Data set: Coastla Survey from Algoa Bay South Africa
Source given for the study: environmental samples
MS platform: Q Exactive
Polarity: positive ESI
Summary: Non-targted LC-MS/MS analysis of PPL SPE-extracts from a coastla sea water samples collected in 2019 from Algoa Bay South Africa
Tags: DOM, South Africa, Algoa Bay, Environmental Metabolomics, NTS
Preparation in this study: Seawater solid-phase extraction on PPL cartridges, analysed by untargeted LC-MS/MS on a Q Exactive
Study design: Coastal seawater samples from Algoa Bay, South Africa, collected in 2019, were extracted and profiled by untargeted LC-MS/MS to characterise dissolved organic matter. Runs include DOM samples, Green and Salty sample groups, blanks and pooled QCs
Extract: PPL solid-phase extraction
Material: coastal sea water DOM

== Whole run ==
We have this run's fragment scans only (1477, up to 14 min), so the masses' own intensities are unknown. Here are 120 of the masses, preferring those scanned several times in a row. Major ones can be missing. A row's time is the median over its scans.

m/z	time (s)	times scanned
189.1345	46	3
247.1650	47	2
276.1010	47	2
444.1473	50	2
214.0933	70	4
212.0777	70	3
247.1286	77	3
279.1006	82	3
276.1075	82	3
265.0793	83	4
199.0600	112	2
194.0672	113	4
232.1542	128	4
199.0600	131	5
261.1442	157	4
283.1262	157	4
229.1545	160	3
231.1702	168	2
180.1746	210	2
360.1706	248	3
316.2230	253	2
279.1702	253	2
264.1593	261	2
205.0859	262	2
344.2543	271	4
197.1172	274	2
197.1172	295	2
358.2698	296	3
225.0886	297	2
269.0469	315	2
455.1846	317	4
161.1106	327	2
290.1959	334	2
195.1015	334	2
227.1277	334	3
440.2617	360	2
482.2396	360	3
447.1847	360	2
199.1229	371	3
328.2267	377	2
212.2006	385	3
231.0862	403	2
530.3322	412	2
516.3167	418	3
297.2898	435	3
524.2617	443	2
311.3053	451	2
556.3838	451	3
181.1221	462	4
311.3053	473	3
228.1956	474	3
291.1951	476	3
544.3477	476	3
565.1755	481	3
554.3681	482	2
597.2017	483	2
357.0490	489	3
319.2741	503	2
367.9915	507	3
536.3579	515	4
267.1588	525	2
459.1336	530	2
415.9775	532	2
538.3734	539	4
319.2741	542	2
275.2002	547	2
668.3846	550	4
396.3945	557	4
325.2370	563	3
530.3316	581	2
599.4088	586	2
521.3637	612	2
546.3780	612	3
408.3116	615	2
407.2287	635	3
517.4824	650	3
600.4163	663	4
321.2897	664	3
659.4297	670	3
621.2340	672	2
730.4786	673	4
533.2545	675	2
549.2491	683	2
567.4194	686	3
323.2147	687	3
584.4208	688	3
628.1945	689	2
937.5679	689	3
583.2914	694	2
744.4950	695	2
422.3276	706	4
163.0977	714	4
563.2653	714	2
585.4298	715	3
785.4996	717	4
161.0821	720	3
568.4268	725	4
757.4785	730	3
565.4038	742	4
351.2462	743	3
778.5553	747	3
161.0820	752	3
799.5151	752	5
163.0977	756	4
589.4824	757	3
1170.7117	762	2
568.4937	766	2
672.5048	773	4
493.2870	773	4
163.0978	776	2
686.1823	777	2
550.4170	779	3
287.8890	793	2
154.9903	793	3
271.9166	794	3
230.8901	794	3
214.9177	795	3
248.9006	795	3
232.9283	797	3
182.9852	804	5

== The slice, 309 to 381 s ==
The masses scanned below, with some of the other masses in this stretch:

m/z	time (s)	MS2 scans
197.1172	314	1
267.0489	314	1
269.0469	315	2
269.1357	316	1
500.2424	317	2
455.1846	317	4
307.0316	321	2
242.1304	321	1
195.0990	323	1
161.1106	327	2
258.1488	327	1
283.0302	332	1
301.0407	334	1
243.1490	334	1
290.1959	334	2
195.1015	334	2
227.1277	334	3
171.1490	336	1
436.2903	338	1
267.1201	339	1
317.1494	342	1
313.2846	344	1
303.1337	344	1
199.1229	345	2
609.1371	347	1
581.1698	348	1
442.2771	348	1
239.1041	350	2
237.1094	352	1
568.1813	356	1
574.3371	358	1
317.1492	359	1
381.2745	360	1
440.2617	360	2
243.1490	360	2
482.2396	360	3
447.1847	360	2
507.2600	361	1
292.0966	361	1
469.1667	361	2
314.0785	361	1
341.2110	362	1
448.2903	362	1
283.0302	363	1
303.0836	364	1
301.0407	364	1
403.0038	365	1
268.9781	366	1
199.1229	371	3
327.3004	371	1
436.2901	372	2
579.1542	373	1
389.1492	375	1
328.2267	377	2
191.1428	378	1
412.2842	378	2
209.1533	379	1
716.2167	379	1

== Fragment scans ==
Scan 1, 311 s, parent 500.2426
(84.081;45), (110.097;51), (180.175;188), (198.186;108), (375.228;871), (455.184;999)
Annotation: Small ions: 110.097 C7H12N+. Candidate ion formulas, none certain: C23H38N3O7S+ 0.45.

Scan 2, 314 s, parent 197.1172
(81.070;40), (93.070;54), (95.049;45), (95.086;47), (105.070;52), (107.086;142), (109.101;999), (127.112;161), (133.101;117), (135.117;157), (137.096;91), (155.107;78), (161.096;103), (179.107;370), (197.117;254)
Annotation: Composition C11H17O3+; not identified further.
Assigned peaks:
- 81.070 C6H9+
- 93.070 C7H9+
- 95.049 C6H7O+
- 95.086 C7H11+
- 105.070 C8H9+
- 107.086 C8H11+
- 109.101 C8H13+
- 127.112 C8H15O+
- 133.101 C10H13+
- 135.117 C10H15+
- 137.096 C9H13O+
- 155.107 C9H15O2+
- 161.096 C11H13O+
- 179.107 C11H15O2+
- 197.117 C11H17O3+ precursor

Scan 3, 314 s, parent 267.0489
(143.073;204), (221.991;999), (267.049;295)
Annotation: Ion C12H16BrN2+, likely [M+H]+ of C12H15BrN2; structure open. Likely class: Indoles and derivatives.
Assigned peaks:
- 143.073 C10H9N+•
- 221.991 C10H9BrN+
- 267.049 C12H16BrN2+ precursor
Ranked candidates for C12H15BrN2 [M+H]+:
- 5-Bromo-DMT, CN(C)CCc1c[nH]c2ccc(Br)cc12 (0.25)
- 2-(6-bromo-1H-indol-3-yl)-N,N-dimethylethanamine, CN(C)CCc1c[nH]c2cc(Br)ccc12 (0.07)
- other (0.68)

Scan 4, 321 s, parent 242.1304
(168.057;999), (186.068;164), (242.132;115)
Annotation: Putatively threo-Dihydrobupropion (C13H20ClNO, [M+H]+): CC(NC(C)(C)C)C(O)c1cccc(Cl)c1. (Benzenoids / Benzene and substituted derivatives).
Assigned peaks:
- 168.057 C9H11ClN+
- 186.068 C9H13ClNO+ from *NC(C)C(O)c1cccc(Cl)c1
- 242.132 C13H21ClNO+ precursor

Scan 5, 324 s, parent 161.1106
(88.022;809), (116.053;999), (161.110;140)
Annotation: Ion C7H17N2S+, likely [M+H]+ of C7H16N2S; structure open. Likely class: Thioureas.
Assigned peaks:
- 88.022 C3H6NS+
- 116.053 C5H10NS+
- 161.110 C7H17N2S+ precursor
Ranked candidates for C7H16N2S [M+H]+:
- 1,1-diethyl-3,3-dimethylthiourea, CCN(CC)C(=S)N(C)C (0.27)
- other (0.73)

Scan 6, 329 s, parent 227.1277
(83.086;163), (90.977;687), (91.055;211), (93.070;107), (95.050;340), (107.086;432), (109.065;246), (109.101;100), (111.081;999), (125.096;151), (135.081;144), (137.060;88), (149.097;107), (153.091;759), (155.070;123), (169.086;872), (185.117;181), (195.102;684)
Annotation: Composition C12H19O4+; not identified further. Likely class: Keto acids and derivatives.
Assigned peaks:
- 83.086 C6H11+
- 91.055 C7H7+
- 93.070 C7H9+
- 95.050 C6H7O+
- 107.086 C8H11+
- 109.065 C7H9O+
- 109.101 C8H13+
- 111.081 C7H11O+
- 125.096 C8H13O+
- 135.081 C9H11O+
- 137.060 C8H9O2+
- 149.097 C10H13O+
- 153.091 C9H13O2+
- 155.070 C8H11O3+
- 169.086 C9H13O3+
- 185.117 C10H17O3+
- 195.102 C11H15O3+

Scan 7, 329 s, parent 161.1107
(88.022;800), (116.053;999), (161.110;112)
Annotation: Ion C7H17N2S+, likely [M+H]+ of C7H16N2S; structure open. Likely class: Thioureas.
Assigned peaks:
- 88.022 C3H6NS+
- 116.053 C5H10NS+
- 161.110 C7H17N2S+ precursor
Ranked candidates for C7H16N2S [M+H]+:
- 1,1-diethyl-3,3-dimethylthiourea, CCN(CC)C(=S)N(C)C (0.27)
- other (0.73)

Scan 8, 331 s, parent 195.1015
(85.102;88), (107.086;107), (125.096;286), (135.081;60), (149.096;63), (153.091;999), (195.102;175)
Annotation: Composition C11H15O3+; not identified further.
Assigned peaks:
- 107.086 C8H11+
- 125.096 C8H13O+
- 135.081 C9H11O+
- 149.096 C10H13O+
- 153.091 C9H13O2+
- 195.102 C11H15O3+ precursor

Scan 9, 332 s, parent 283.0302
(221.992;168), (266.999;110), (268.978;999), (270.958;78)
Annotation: Reads as inorganic or metal-containing ion.

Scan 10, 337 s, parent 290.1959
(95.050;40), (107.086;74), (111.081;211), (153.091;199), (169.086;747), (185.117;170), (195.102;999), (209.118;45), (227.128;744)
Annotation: Ion C14H28NO5+, likely [M+NH4]+ of C14H24O5; structure open.
Assigned peaks:
- 95.050 C6H7O+
- 107.086 C8H11+
- 111.081 C7H11O+
- 153.091 C9H13O2+
- 185.117 C10H17O3+
- 195.102 C11H15O3+
- 209.118 C12H17O3+
- 227.128 C12H19O4+

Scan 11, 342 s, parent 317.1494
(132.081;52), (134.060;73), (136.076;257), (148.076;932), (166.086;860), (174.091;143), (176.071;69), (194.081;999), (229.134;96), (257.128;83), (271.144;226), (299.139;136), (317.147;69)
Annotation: Ion C17H21N2O4+, likely [M+H]+ of C17H20N2O4; structure open.
Assigned peaks:
- 132.081 C9H10N+
- 134.060 C8H8NO+
- 136.076 C8H10NO+
- 148.076 C9H10NO+
- 166.086 C9H12NO2+
- 174.091 C11H12NO+
- 176.071 C10H10NO2+
- 194.081 C10H12NO3+
- 229.134 C14H17N2O+
- 257.128 C15H17N2O2+
- 271.144 C16H19N2O2+
- 299.139 C17H19N2O3+
- 317.147 C17H21N2O4+ precursor
Ranked candidates for C17H20N2O4 [M+H]+:
- Cc1c(C=O)[nH]c(Cc2[nH]c(C=O)c(C)c2CCC(=O)O)c1C (in silico) (0.13)
- Cc1c(C=O)[nH]c(Cc2[nH]c(C=O)c(CCC(=O)O)c2C)c1C (in silico) (0.03)
- other (0.84)

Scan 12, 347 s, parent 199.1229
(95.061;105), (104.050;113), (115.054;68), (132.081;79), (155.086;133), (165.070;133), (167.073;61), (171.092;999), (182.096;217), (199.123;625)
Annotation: Ion C13H15N2+, likely [M+H]+ of C13H14N2; structure open.
Assigned peaks:
- 95.061 C5H7N2+
- 104.050 C7H6N+
- 115.054 C9H7+
- 132.081 C9H10N+
- 155.086 C12H11+
- 171.092 C11H11N2+
- 182.096 C13H12N+
- 199.123 C13H15N2+ precursor

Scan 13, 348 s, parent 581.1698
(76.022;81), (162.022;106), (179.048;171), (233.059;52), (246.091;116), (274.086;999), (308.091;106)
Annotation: Candidate ion formulas, none certain: C28H29N4O8S+ 0.11.

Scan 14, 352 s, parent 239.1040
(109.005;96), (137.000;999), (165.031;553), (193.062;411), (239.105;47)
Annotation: [M+H]+ of C9H19O5P; best candidate, uncertain: ethyl 3-diethoxyphosphorylpropanoate, CCOC(=O)CCP(=O)(OCC)OCC. Likely class: Organic phosphonic acids and derivatives.
Assigned peaks:
- 109.005 C2H6O3P+
- 137.000 C3H6O4P+
- 165.031 C5H10O4P+
- 193.062 C7H14O4P+
- 239.105 C9H20O5P+ precursor
Ranked candidates for C9H19O5P [M+H]+:
- ethyl 3-diethoxyphosphorylpropanoate, CCOC(=O)CCP(=O)(OCC)OCC (0.57)
- ethyl 2-diethoxyphosphorylpropanoate, CCOC(=O)C(C)P(=O)(OCC)OCC (0.05)
- other (0.38)

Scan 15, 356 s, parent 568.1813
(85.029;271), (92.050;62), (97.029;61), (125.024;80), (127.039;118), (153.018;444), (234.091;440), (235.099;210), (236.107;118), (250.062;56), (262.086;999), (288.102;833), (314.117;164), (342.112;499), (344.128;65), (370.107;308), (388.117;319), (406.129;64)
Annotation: Candidate ion formulas, none certain: C29H30NO11+ 0.80. Under C29H30NO11+: assigned ions: 406.129 C23H20NO6+, 388.117 C23H18NO5+, 370.107 C23H16NO4+, 344.128 C22H18NO3+, 342.112 C22H16NO3+, 314.117 C21H16NO2+, 288.102 C19H14NO2+, 262.086 C17H12NO2+, 236.107 C16H14NO+, 234.091 C16H12NO+, 153.018 C7H5O4+, 127.039 C6H7O3+, 125.024 C6H5O3+, 97.029 C5H5O2+, 92.050 C6H6N+, 85.029 C4H5O2+.

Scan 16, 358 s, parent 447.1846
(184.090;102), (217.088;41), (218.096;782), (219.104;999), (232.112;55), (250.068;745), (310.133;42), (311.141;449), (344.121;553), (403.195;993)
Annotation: Ion formula probably C25H27N4O2S+.
Assigned peaks:
- 184.090 C8H14N3S+
- 250.068 C16H12NS+
- 310.133 C21H16N3+
- 311.141 C21H17N3+•
- 344.121 C21H18N3S+
- 403.195 C24H27N4S+

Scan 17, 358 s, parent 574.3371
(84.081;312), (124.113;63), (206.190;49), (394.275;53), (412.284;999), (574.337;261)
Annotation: Ion formula probably C32H48NO8+.
Assigned peaks:
- 84.081 C5H10N+
- 124.113 C8H14N+
- 206.190 C14H24N+
- 394.275 C26H36NO2+
- 412.284 C26H38NO3+
- 574.337 C32H48NO8+ precursor

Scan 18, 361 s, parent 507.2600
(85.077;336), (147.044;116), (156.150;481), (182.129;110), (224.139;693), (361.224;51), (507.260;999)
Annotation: Small ions: 156.150 C8H18N3+, 85.077 C4H9N2+. Candidate ion formulas, none certain: C28H35N4O5+ 0.26.

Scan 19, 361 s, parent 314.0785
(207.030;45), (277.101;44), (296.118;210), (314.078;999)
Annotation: Composition C18H13NNaO3+; not identified further. Another ion of the same compound would help confirm this.

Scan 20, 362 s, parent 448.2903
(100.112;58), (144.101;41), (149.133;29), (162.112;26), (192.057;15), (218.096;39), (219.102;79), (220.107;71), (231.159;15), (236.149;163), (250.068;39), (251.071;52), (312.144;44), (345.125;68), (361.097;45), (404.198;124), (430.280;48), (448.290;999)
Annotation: Mass differences fit H2O to 430.280. Small ions: 162.112 C7H16NO3+, 149.133 C11H17+, 100.112 C6H14N+.

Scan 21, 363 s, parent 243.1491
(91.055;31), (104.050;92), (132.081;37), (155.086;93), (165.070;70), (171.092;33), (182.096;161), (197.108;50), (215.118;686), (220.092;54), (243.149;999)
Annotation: Composition C15H19N2O+; not identified further.
Assigned peaks:
- 91.055 C7H7+
- 104.050 C7H6N+
- 132.081 C9H10N+
- 155.086 C12H11+
- 165.070 C13H9+
- 171.092 C11H11N2+
- 182.096 C13H12N+
- 197.108 C13H13N2+
- 215.118 C13H15N2O+
- 243.149 C15H19N2O+ precursor

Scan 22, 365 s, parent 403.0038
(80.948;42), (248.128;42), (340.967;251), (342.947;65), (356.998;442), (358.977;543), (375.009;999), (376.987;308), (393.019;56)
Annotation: Mass differences fit CO to 375.009, CH2O2 to 356.998. Candidate ion formulas, none certain: C19H12ClO6S+ 0.49.

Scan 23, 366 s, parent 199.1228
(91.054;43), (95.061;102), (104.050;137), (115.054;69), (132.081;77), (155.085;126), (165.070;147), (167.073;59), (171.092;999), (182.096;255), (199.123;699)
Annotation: Ion C13H15N2+, likely [M+H]+ of C13H14N2; structure open.
Assigned peaks:
- 91.054 C7H7+
- 95.061 C5H7N2+
- 104.050 C7H6N+
- 115.054 C9H7+
- 132.081 C9H10N+
- 155.085 C12H11+
- 171.092 C11H11N2+
- 182.096 C13H12N+
- 199.123 C13H15N2+ precursor

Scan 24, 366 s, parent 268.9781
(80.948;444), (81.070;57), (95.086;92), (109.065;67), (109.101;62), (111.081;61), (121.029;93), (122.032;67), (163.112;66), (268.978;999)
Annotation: No annotation.

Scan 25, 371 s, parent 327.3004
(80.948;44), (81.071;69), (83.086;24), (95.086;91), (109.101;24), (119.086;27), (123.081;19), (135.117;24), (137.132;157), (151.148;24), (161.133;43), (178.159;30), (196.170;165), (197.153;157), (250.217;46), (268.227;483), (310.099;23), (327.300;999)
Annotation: Composition C19H39N2O2+; not identified further. Likely class: Fatty Acyls.
Assigned peaks:
- 81.071 C6H9+
- 83.086 C6H11+
- 95.086 C7H11+
- 109.101 C8H13+
- 119.086 C9H11+
- 123.081 C8H11O+
- 135.117 C10H15+
- 137.132 C10H17+
- 151.148 C11H19+
- 161.133 C12H17+
- 178.159 C12H20N+
- 196.170 C12H22NO+
- 197.153 C12H21O2+
- 250.217 C16H28NO+
- 268.227 C16H30NO2+
- 327.300 C19H39N2O2+ precursor

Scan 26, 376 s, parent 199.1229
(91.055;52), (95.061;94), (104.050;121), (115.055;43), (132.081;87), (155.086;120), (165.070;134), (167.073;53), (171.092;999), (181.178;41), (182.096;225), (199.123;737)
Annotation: Ion C13H15N2+, likely [M+H]+ of C13H14N2; structure open.
Assigned peaks:
- 91.055 C7H7+
- 95.061 C5H7N2+
- 104.050 C7H6N+
- 115.055 C9H7+
- 132.081 C9H10N+
- 155.086 C12H11+
- 171.092 C11H11N2+
- 182.096 C13H12N+
- 199.123 C13H15N2+ precursor

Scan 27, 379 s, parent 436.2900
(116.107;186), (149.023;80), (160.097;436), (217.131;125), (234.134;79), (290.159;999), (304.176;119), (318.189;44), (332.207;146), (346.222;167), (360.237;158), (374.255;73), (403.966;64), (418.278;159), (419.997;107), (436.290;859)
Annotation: Ion formula probably C21H42NO8+.
Assigned peaks:
- 116.107 C6H14NO+
- 149.023 C8H5O3+
- 160.097 C7H14NO3+
- 234.134 C10H20NO5+
- 290.159 C13H24NO6+
- 304.176 C14H26NO6+
- 332.207 C16H30NO6+
- 346.222 C17H32NO6+
- 360.237 C18H34NO6+
- 374.255 C19H36NO6+
- 436.290 C21H42NO8+ precursor

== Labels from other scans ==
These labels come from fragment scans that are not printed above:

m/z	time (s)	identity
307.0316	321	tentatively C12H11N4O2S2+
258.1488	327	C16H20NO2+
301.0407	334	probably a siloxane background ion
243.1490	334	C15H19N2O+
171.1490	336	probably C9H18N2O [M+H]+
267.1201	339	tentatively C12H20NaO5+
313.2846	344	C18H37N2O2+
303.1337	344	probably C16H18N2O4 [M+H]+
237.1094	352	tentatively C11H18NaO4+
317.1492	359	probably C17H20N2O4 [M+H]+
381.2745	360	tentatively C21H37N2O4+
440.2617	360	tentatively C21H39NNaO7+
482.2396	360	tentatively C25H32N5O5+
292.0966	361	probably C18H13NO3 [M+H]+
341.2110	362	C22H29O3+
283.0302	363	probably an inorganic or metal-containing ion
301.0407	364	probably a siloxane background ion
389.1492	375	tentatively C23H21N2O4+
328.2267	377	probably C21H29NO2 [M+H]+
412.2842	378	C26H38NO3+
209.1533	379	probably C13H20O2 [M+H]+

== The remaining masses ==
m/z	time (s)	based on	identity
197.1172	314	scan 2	C11H17O3+
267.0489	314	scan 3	probably C12H15BrN2 [M+H]+
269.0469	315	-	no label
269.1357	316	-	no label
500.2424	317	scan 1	no label
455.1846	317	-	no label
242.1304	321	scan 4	putatively threo-Dihydrobupropion, C13H20ClNO [M+H]+
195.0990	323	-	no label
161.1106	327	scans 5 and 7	probably C7H16N2S [M+H]+
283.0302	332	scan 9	probably an inorganic or metal-containing ion
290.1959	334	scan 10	probably C14H24O5 [M+NH4]+
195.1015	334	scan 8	C11H15O3+
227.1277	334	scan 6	C12H19O4+
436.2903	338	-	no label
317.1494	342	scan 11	probably C17H20N2O4 [M+H]+
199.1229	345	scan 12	probably C13H14N2 [M+H]+
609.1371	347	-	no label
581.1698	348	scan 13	no label
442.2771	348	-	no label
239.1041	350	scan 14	tentatively ethyl 3-diethoxyphosphorylpropanoate, C9H19O5P [M+H]+
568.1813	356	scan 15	no label
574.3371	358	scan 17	tentatively C32H48NO8+
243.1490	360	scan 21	C15H19N2O+
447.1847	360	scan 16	tentatively C25H27N4O2S+
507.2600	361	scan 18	no label
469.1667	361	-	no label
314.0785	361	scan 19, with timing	probably [M+Na]+ of the molecule that gives 292.0966 (C18H13NO3)
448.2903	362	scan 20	no label
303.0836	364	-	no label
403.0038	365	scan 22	no label
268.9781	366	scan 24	no label
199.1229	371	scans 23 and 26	probably C13H14N2 [M+H]+
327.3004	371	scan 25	C19H39N2O2+
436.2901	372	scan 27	tentatively C21H42NO8+
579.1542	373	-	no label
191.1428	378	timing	probably [M+H-H2O]+ of the molecule that gives 209.1533 (C13H20O2)
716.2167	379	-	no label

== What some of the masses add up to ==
- At 361 s, 2 masses probably come from one molecule, C18H13NO3: 292.0966 [M+H]+ and 314.0785 [M+Na]+.
- At 379 s, 2 masses probably come from one molecule, C13H20O2: 209.1533 [M+H]+ and 191.1428 [M+H-H2O]+.